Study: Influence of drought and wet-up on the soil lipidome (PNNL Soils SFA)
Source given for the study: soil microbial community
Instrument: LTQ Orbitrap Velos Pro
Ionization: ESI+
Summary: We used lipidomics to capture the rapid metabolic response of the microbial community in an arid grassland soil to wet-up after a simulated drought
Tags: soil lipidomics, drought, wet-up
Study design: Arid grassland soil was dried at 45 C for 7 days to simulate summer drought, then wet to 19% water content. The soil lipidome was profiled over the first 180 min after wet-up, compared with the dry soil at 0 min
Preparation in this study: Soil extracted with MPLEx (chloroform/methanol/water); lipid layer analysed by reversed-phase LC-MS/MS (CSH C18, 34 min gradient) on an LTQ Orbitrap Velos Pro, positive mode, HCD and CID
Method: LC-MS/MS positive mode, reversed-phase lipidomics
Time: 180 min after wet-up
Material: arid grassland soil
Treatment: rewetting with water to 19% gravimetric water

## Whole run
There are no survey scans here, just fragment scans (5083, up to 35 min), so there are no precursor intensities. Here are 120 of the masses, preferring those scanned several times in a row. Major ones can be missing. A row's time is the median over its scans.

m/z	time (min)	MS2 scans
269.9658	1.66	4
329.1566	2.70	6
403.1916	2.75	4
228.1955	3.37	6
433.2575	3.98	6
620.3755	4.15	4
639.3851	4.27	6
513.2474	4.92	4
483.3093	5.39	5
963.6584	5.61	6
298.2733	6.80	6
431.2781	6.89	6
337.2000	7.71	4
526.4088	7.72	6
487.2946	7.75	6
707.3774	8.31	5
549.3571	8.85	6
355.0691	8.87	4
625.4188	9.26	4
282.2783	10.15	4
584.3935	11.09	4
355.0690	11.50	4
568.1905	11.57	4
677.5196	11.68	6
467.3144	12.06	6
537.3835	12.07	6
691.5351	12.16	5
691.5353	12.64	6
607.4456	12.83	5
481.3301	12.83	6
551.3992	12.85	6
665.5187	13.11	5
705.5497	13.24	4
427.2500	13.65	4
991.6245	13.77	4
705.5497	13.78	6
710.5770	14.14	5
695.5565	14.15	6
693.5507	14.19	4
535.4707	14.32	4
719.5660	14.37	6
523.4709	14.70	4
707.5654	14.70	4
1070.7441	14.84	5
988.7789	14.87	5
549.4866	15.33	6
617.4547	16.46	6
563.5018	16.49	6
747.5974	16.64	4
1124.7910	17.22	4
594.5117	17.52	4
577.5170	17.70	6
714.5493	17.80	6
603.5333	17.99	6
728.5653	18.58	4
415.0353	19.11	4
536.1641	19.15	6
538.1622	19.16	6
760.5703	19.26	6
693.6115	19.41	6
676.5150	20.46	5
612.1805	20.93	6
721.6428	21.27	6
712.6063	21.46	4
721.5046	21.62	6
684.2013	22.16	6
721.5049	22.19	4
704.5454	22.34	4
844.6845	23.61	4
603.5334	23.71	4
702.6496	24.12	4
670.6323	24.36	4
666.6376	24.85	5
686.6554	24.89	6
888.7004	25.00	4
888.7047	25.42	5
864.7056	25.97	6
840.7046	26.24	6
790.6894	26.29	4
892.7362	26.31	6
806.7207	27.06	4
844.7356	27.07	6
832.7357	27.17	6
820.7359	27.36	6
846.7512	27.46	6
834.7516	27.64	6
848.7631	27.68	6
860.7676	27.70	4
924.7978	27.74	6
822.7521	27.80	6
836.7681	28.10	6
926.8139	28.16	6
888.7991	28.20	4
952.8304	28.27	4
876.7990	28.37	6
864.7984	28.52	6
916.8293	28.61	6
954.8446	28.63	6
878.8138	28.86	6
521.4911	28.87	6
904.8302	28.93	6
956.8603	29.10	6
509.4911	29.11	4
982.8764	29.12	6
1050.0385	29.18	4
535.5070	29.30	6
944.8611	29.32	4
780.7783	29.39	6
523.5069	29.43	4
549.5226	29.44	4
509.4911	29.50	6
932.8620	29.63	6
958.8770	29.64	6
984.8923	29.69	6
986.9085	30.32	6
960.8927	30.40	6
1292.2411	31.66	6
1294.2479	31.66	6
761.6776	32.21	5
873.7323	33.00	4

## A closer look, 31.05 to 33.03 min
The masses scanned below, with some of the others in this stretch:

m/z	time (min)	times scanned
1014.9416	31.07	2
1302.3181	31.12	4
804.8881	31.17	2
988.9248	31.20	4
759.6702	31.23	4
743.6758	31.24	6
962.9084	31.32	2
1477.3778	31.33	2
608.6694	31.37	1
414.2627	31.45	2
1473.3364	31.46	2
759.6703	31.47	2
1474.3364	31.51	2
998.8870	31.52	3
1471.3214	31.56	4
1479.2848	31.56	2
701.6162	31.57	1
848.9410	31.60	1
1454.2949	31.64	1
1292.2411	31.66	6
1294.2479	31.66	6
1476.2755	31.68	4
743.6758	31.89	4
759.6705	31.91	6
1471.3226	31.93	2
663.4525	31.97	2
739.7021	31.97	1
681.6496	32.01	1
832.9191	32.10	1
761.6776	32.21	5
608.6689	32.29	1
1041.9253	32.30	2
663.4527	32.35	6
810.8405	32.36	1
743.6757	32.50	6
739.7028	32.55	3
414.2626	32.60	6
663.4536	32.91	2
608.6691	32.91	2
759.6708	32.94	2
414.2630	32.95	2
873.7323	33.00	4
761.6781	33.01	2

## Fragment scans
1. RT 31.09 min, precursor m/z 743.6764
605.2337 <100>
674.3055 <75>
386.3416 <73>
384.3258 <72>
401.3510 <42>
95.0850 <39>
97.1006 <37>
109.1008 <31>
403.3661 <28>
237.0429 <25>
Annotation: Ion formula C49H88N2NaO+; adduct and structure open. A better scan would help confirm this. Estimated probability 0.90.
Fragment ions:
  386.3416 C26H44NO+
  384.3258 C26H42NO+
  109.1008 C8H13+
  97.1006 C7H13+
  95.0850 C7H11+

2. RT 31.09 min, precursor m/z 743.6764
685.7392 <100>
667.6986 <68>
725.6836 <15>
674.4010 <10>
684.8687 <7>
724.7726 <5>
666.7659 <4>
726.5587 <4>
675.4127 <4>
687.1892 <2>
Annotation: Ion formula C49H88N2NaO+; adduct and structure open. A better scan would help confirm this. Some main peaks are unassigned, so the spectrum may be mixed.

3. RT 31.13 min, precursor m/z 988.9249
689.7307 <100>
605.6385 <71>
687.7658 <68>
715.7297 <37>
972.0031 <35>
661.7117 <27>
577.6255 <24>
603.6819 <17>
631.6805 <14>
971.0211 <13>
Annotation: Ion formula probably C63H122NO6+.

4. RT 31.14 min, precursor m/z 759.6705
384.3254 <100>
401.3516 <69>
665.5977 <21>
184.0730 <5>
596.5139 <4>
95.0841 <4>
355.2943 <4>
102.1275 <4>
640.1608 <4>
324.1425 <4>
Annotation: Tentative formulas, best first: C44H92N2O5P+, score 0.19. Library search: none.

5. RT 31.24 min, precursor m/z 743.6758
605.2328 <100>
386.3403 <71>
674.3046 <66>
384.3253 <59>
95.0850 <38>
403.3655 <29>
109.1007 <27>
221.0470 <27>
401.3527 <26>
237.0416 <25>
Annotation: Ion formula probably C49H88N2NaO+. A better scan would help confirm this. Estimated probability 0.75.
Fragment ions:
  401.3527 C26H45N2O+
  384.3253 C26H42NO+
  109.1007 C8H13+
  95.0850 C7H11+

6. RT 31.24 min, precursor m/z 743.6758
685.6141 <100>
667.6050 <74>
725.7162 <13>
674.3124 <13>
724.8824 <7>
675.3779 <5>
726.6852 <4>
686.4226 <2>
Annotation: Ion formula probably C49H88N2NaO+. A better scan would help confirm this. Estimated probability 0.87.
Fragment ions:
  685.6141 C46H80NNaO+•

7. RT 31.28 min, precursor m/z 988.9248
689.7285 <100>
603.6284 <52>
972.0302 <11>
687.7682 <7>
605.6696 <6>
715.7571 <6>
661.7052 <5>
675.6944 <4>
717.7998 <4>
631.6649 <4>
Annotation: Ion formula probably C63H122NO6+. A better scan would help confirm this.

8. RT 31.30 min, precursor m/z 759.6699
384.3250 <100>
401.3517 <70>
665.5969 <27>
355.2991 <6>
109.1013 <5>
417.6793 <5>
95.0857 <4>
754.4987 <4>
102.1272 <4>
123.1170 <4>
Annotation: Fragments with one fitting formula: 109.1013 C8H13+. Tentative formulas, best first: C44H92N2O5P+, score 0.13. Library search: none.

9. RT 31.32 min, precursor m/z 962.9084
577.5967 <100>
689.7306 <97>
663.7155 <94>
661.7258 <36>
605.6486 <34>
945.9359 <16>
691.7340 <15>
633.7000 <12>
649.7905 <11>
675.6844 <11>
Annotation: Ion formula probably C61H120NO6+.

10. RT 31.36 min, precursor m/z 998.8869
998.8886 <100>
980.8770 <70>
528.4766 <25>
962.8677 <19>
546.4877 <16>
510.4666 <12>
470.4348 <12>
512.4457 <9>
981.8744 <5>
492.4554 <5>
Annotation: Precursor loses H2O to 980.8770, 2 H2O to 962.8677. No formula scored well. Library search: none.

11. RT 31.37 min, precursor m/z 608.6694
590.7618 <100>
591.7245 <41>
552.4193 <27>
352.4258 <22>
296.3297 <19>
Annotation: Reads as inorganic or metal-containing ion. Estimated probability 0.80.

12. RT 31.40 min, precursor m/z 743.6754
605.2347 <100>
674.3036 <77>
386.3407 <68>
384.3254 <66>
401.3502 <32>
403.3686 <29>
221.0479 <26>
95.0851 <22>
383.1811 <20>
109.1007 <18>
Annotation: Fragments with one fitting formula: 109.1007 C8H13+, 95.0851 C7H11+. No formula scored well. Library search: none.

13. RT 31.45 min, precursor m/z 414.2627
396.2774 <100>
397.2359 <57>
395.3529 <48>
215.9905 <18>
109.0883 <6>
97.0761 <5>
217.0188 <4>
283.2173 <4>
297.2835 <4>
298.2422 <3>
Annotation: Ion formula C25H36NO4+; adduct and structure open. A better scan would help confirm this.

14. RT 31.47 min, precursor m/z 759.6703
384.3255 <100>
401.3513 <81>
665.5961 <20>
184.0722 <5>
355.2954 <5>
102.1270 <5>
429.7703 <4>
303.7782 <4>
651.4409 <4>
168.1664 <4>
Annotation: Tentative formulas, best first: C44H92N2O5P+, score 0.20. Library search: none.

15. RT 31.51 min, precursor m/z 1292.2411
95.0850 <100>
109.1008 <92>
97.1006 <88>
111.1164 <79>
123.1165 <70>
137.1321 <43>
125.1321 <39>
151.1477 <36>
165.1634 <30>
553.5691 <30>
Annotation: Fragments with one fitting formula: 165.1634 C12H21+, 151.1477 C11H19+, 137.1321 C10H17+, 125.1321 C9H17+, 123.1165 C9H15+, 111.1164 C8H15+, 109.1008 C8H13+, 97.1006 C7H13+, 95.0850 C7H11+. No formula scored well. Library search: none.

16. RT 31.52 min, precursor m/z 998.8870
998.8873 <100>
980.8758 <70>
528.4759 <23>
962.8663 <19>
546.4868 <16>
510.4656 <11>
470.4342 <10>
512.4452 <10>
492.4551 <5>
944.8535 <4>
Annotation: Precursor loses H2O to 980.8758, 2 H2O to 962.8663. No formula scored well. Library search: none.

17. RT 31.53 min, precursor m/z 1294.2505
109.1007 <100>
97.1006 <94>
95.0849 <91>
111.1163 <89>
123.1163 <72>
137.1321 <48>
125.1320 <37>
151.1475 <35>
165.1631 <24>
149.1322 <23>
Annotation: Fragments with one fitting formula: 165.1631 C12H21+, 151.1475 C11H19+, 149.1322 C11H17+, 137.1321 C10H17+, 125.1320 C9H17+, 123.1163 C9H15+, 111.1163 C8H15+, 109.1007 C8H13+, 97.1006 C7H13+, 95.0849 C7H11+. No formula scored well. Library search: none.

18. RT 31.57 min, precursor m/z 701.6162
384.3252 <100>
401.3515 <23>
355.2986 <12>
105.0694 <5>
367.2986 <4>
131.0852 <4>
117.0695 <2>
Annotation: [M+H]+ of C44H80N2O4; a weak lead is CCCCCCC(O)CCCCCCCCCCC(=O)NCc1cccc(CNC(=O)CCCCCCCCCCC(O)CCCCCC)c1 or something close to it. Estimated probability 0.54. Likely class: Fatty Acyls.
Fragment ions:
  401.3515 C26H45N2O+
  384.3252 C26H42NO+
  367.2986 C26H39O+
  355.2986 C25H39O+
  131.0852 C10H11+
  105.0694 C8H9+

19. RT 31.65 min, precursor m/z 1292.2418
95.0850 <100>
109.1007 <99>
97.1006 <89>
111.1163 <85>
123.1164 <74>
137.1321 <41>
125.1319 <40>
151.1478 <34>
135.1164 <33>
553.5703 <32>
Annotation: Fragments with one fitting formula: 151.1478 C11H19+, 137.1321 C10H17+, 135.1164 C10H15+, 125.1319 C9H17+, 123.1164 C9H15+, 111.1163 C8H15+, 109.1007 C8H13+, 97.1006 C7H13+, 95.0850 C7H11+. No formula scored well. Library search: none.

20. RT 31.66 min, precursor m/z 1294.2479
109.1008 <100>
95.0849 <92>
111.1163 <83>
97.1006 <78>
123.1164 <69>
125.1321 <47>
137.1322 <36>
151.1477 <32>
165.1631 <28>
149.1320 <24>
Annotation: Fragments with one fitting formula: 165.1631 C12H21+, 151.1477 C11H19+, 149.1320 C11H17+, 137.1322 C10H17+, 125.1321 C9H17+, 123.1164 C9H15+, 111.1163 C8H15+, 109.1008 C8H13+, 97.1006 C7H13+, 95.0849 C7H11+. No formula scored well. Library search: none.

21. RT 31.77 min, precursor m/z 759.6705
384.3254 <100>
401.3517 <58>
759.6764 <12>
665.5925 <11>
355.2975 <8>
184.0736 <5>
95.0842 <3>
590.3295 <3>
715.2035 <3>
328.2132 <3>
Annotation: Tentative formulas, best first: C44H92N2O5P+, score 0.16. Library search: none.

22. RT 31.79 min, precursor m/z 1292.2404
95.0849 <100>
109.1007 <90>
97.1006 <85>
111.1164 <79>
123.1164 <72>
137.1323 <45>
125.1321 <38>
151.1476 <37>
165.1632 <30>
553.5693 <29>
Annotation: Fragments with one fitting formula: 165.1632 C12H21+, 151.1476 C11H19+, 137.1323 C10H17+, 125.1321 C9H17+, 123.1164 C9H15+, 111.1164 C8H15+, 109.1007 C8H13+, 97.1006 C7H13+, 95.0849 C7H11+. No formula scored well. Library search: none.

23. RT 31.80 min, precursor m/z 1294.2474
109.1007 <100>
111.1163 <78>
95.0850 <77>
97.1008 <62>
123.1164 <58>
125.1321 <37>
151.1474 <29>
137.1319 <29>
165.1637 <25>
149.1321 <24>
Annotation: Fragments with one fitting formula: 165.1637 C12H21+, 151.1474 C11H19+, 149.1321 C11H17+, 137.1319 C10H17+, 125.1321 C9H17+, 123.1164 C9H15+, 111.1163 C8H15+, 109.1007 C8H13+, 97.1008 C7H13+, 95.0850 C7H11+. No formula scored well. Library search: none.

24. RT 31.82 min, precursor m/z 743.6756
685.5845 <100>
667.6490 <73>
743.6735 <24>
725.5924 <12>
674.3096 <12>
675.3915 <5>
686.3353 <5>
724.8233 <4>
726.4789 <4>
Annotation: Ion formula probably C49H88N2NaO+. A better scan would help confirm this.

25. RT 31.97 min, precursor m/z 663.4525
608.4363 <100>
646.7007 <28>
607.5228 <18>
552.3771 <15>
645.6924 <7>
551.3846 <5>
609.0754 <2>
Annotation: [M+H]+ of C42H63O4P, probably Tris(2,4-di-tert-butylphenyl)phosphate, CC(C)(C)c1ccc(OP(=O)(Oc2ccc(C(C)(C)C)cc2C(C)(C)C)Oc2ccc(C(C)(C)C)cc2C(C)(C)C)c(C(C)(C)C)c1. Estimated probability 0.77. Likely class: Organic phosphoric acids and derivatives. A better scan would help confirm this.
Ranked candidates for C42H63O4P [M+H]+:
  0.77 Tris(2,4-di-tert-butylphenyl)phosphate, CC(C)(C)c1ccc(OP(=O)(Oc2ccc(C(C)(C)C)cc2C(C)(C)C)Oc2ccc(C(C)(C)C)cc2C(C)(C)C)c(C(C)(C)C)c1
  0.23 not listed
Fragment ions:
  608.4363 C39H61O3P+•

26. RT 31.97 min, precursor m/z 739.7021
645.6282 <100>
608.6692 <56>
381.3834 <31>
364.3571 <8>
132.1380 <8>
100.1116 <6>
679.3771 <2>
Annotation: Fragments with one fitting formula: 132.1380 C7H18NO+, 100.1116 C6H14N+. Tentative formulas, best first: C49H91N2O2+, score 0.47. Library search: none.

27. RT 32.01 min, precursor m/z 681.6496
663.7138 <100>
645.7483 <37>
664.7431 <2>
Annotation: Reads as inorganic or metal-containing ion. Estimated probability 0.65.

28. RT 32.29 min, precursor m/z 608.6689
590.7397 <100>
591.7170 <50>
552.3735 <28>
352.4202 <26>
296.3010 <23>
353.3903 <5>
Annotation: Reads as inorganic or metal-containing ion. Estimated probability 0.80.

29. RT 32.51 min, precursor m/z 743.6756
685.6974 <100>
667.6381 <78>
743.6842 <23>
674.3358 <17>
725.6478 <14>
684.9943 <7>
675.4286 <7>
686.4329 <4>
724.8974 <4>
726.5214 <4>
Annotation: Ion formula probably C49H88N2NaO+. A better scan would help confirm this. Some main peaks are unassigned, so the spectrum may be mixed.

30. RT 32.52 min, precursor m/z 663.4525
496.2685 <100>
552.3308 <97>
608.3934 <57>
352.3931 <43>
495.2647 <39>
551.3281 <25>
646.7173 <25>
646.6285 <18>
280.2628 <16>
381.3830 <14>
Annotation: Ion formula C42H64O4P+; adduct and structure open. Some main peaks are unassigned, so the spectrum may be mixed.

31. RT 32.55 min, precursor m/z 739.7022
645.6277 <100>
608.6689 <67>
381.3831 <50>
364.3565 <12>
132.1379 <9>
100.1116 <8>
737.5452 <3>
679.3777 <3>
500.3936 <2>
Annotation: Fragments with one fitting formula: 132.1379 C7H18NO+, 100.1116 C6H14N+. Tentative formulas, best first: C49H91N2O2+, score 0.49. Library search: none.

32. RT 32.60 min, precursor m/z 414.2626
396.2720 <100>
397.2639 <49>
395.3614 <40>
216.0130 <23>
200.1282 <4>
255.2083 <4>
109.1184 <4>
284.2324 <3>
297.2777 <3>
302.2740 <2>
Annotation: Ion formula probably C25H36NO4+. A better scan would help confirm this.

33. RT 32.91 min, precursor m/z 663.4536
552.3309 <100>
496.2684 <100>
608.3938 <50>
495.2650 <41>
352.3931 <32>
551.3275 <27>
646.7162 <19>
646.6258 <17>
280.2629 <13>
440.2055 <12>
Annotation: Ion formula C42H64O4P+; adduct and structure open.

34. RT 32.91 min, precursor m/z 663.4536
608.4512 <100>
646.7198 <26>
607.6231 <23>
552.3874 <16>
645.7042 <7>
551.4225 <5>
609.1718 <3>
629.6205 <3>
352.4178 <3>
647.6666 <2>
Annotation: Ion formula C42H64O4P+; adduct and structure open. A better scan would help confirm this. Some main peaks are unassigned, so the spectrum may be mixed.

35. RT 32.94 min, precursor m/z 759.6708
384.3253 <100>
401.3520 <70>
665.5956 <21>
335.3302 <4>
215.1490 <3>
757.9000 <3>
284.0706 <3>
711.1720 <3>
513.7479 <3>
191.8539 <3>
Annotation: Tentative formulas, best first: C51H87N2O2+, score 0.15. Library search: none.

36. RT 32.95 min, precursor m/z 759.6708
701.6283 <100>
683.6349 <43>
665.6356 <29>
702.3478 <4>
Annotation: Tentative formulas, best first: C44H92N2O5P+, score 0.09. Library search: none.

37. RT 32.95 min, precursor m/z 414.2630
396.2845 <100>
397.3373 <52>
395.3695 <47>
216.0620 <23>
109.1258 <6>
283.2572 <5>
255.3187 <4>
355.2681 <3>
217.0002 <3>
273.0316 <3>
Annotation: Ion formula C25H36NO4+; adduct and structure open. A better scan would help confirm this. Some main peaks are unassigned, so the spectrum may be mixed.

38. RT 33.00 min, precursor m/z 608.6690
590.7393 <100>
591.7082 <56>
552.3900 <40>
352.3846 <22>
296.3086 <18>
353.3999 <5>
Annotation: Reads as inorganic or metal-containing ion. Estimated probability 0.80.

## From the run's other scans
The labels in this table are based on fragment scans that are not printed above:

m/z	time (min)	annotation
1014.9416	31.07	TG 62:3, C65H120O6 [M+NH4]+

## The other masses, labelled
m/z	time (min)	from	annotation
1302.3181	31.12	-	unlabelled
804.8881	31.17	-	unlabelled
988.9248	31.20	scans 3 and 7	tentatively C63H122NO6+
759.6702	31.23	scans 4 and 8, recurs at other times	unlabelled (perhaps background, or a peak's tail)
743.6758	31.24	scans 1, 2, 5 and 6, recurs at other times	probably C49H88N2NaO+ (perhaps background, or a peak's tail)
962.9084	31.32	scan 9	tentatively C61H120NO6+
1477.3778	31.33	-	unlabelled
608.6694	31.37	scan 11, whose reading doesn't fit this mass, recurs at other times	unlabelled (perhaps background, or a peak's tail)
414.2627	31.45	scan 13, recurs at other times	probably C25H36NO4+ (perhaps background, or a peak's tail)
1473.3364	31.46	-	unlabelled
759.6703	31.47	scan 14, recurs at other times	unlabelled (perhaps background, or a peak's tail)
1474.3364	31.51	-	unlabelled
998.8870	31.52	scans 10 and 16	unlabelled
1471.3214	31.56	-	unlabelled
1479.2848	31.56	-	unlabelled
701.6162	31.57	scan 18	tentatively CCCCCCC(O)CCCCCCCCCCC(=O)NCc1cccc(CNC(=O)CCCCCCCCCCC(O)CCCCCC)c1 or an isomer, C44H80N2O4 [M+H]+, usually a lab contaminant
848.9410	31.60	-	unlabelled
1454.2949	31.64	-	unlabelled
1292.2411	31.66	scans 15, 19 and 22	unlabelled
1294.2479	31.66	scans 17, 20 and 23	unlabelled
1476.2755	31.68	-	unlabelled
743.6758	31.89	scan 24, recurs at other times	tentatively C49H88N2NaO+ (perhaps background, or a peak's tail)
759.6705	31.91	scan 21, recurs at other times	unlabelled (perhaps background, or a peak's tail)
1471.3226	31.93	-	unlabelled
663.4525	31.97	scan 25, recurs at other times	likely Tris(2,4-di-tert-butylphenyl)phosphate, C42H63O4P [M+H]+, usually a lab contaminant (perhaps background, or a peak's tail)
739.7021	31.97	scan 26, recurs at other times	unlabelled (perhaps background, or a peak's tail)
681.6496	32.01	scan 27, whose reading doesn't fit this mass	unlabelled
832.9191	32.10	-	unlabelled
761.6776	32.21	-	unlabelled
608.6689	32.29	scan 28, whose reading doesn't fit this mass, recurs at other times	unlabelled (perhaps background, or a peak's tail)
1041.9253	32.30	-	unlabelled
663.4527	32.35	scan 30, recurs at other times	probably C42H64O4P+ (the spectrum may be mixed) (perhaps background, or a peak's tail)
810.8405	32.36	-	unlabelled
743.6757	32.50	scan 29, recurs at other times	tentatively C49H88N2NaO+ (the spectrum may be mixed) (perhaps background, or a peak's tail)
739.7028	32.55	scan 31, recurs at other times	unlabelled (perhaps background, or a peak's tail)
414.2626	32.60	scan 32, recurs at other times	tentatively C25H36NO4+ (perhaps background, or a peak's tail)
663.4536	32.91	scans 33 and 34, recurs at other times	probably C42H64O4P+ (perhaps background, or a peak's tail)
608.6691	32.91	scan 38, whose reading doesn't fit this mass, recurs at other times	unlabelled (perhaps background, or a peak's tail)
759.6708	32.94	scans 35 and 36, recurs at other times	unlabelled (perhaps background, or a peak's tail)
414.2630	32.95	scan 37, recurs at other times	probably C25H36NO4+ (the spectrum may be mixed) (perhaps background, or a peak's tail)
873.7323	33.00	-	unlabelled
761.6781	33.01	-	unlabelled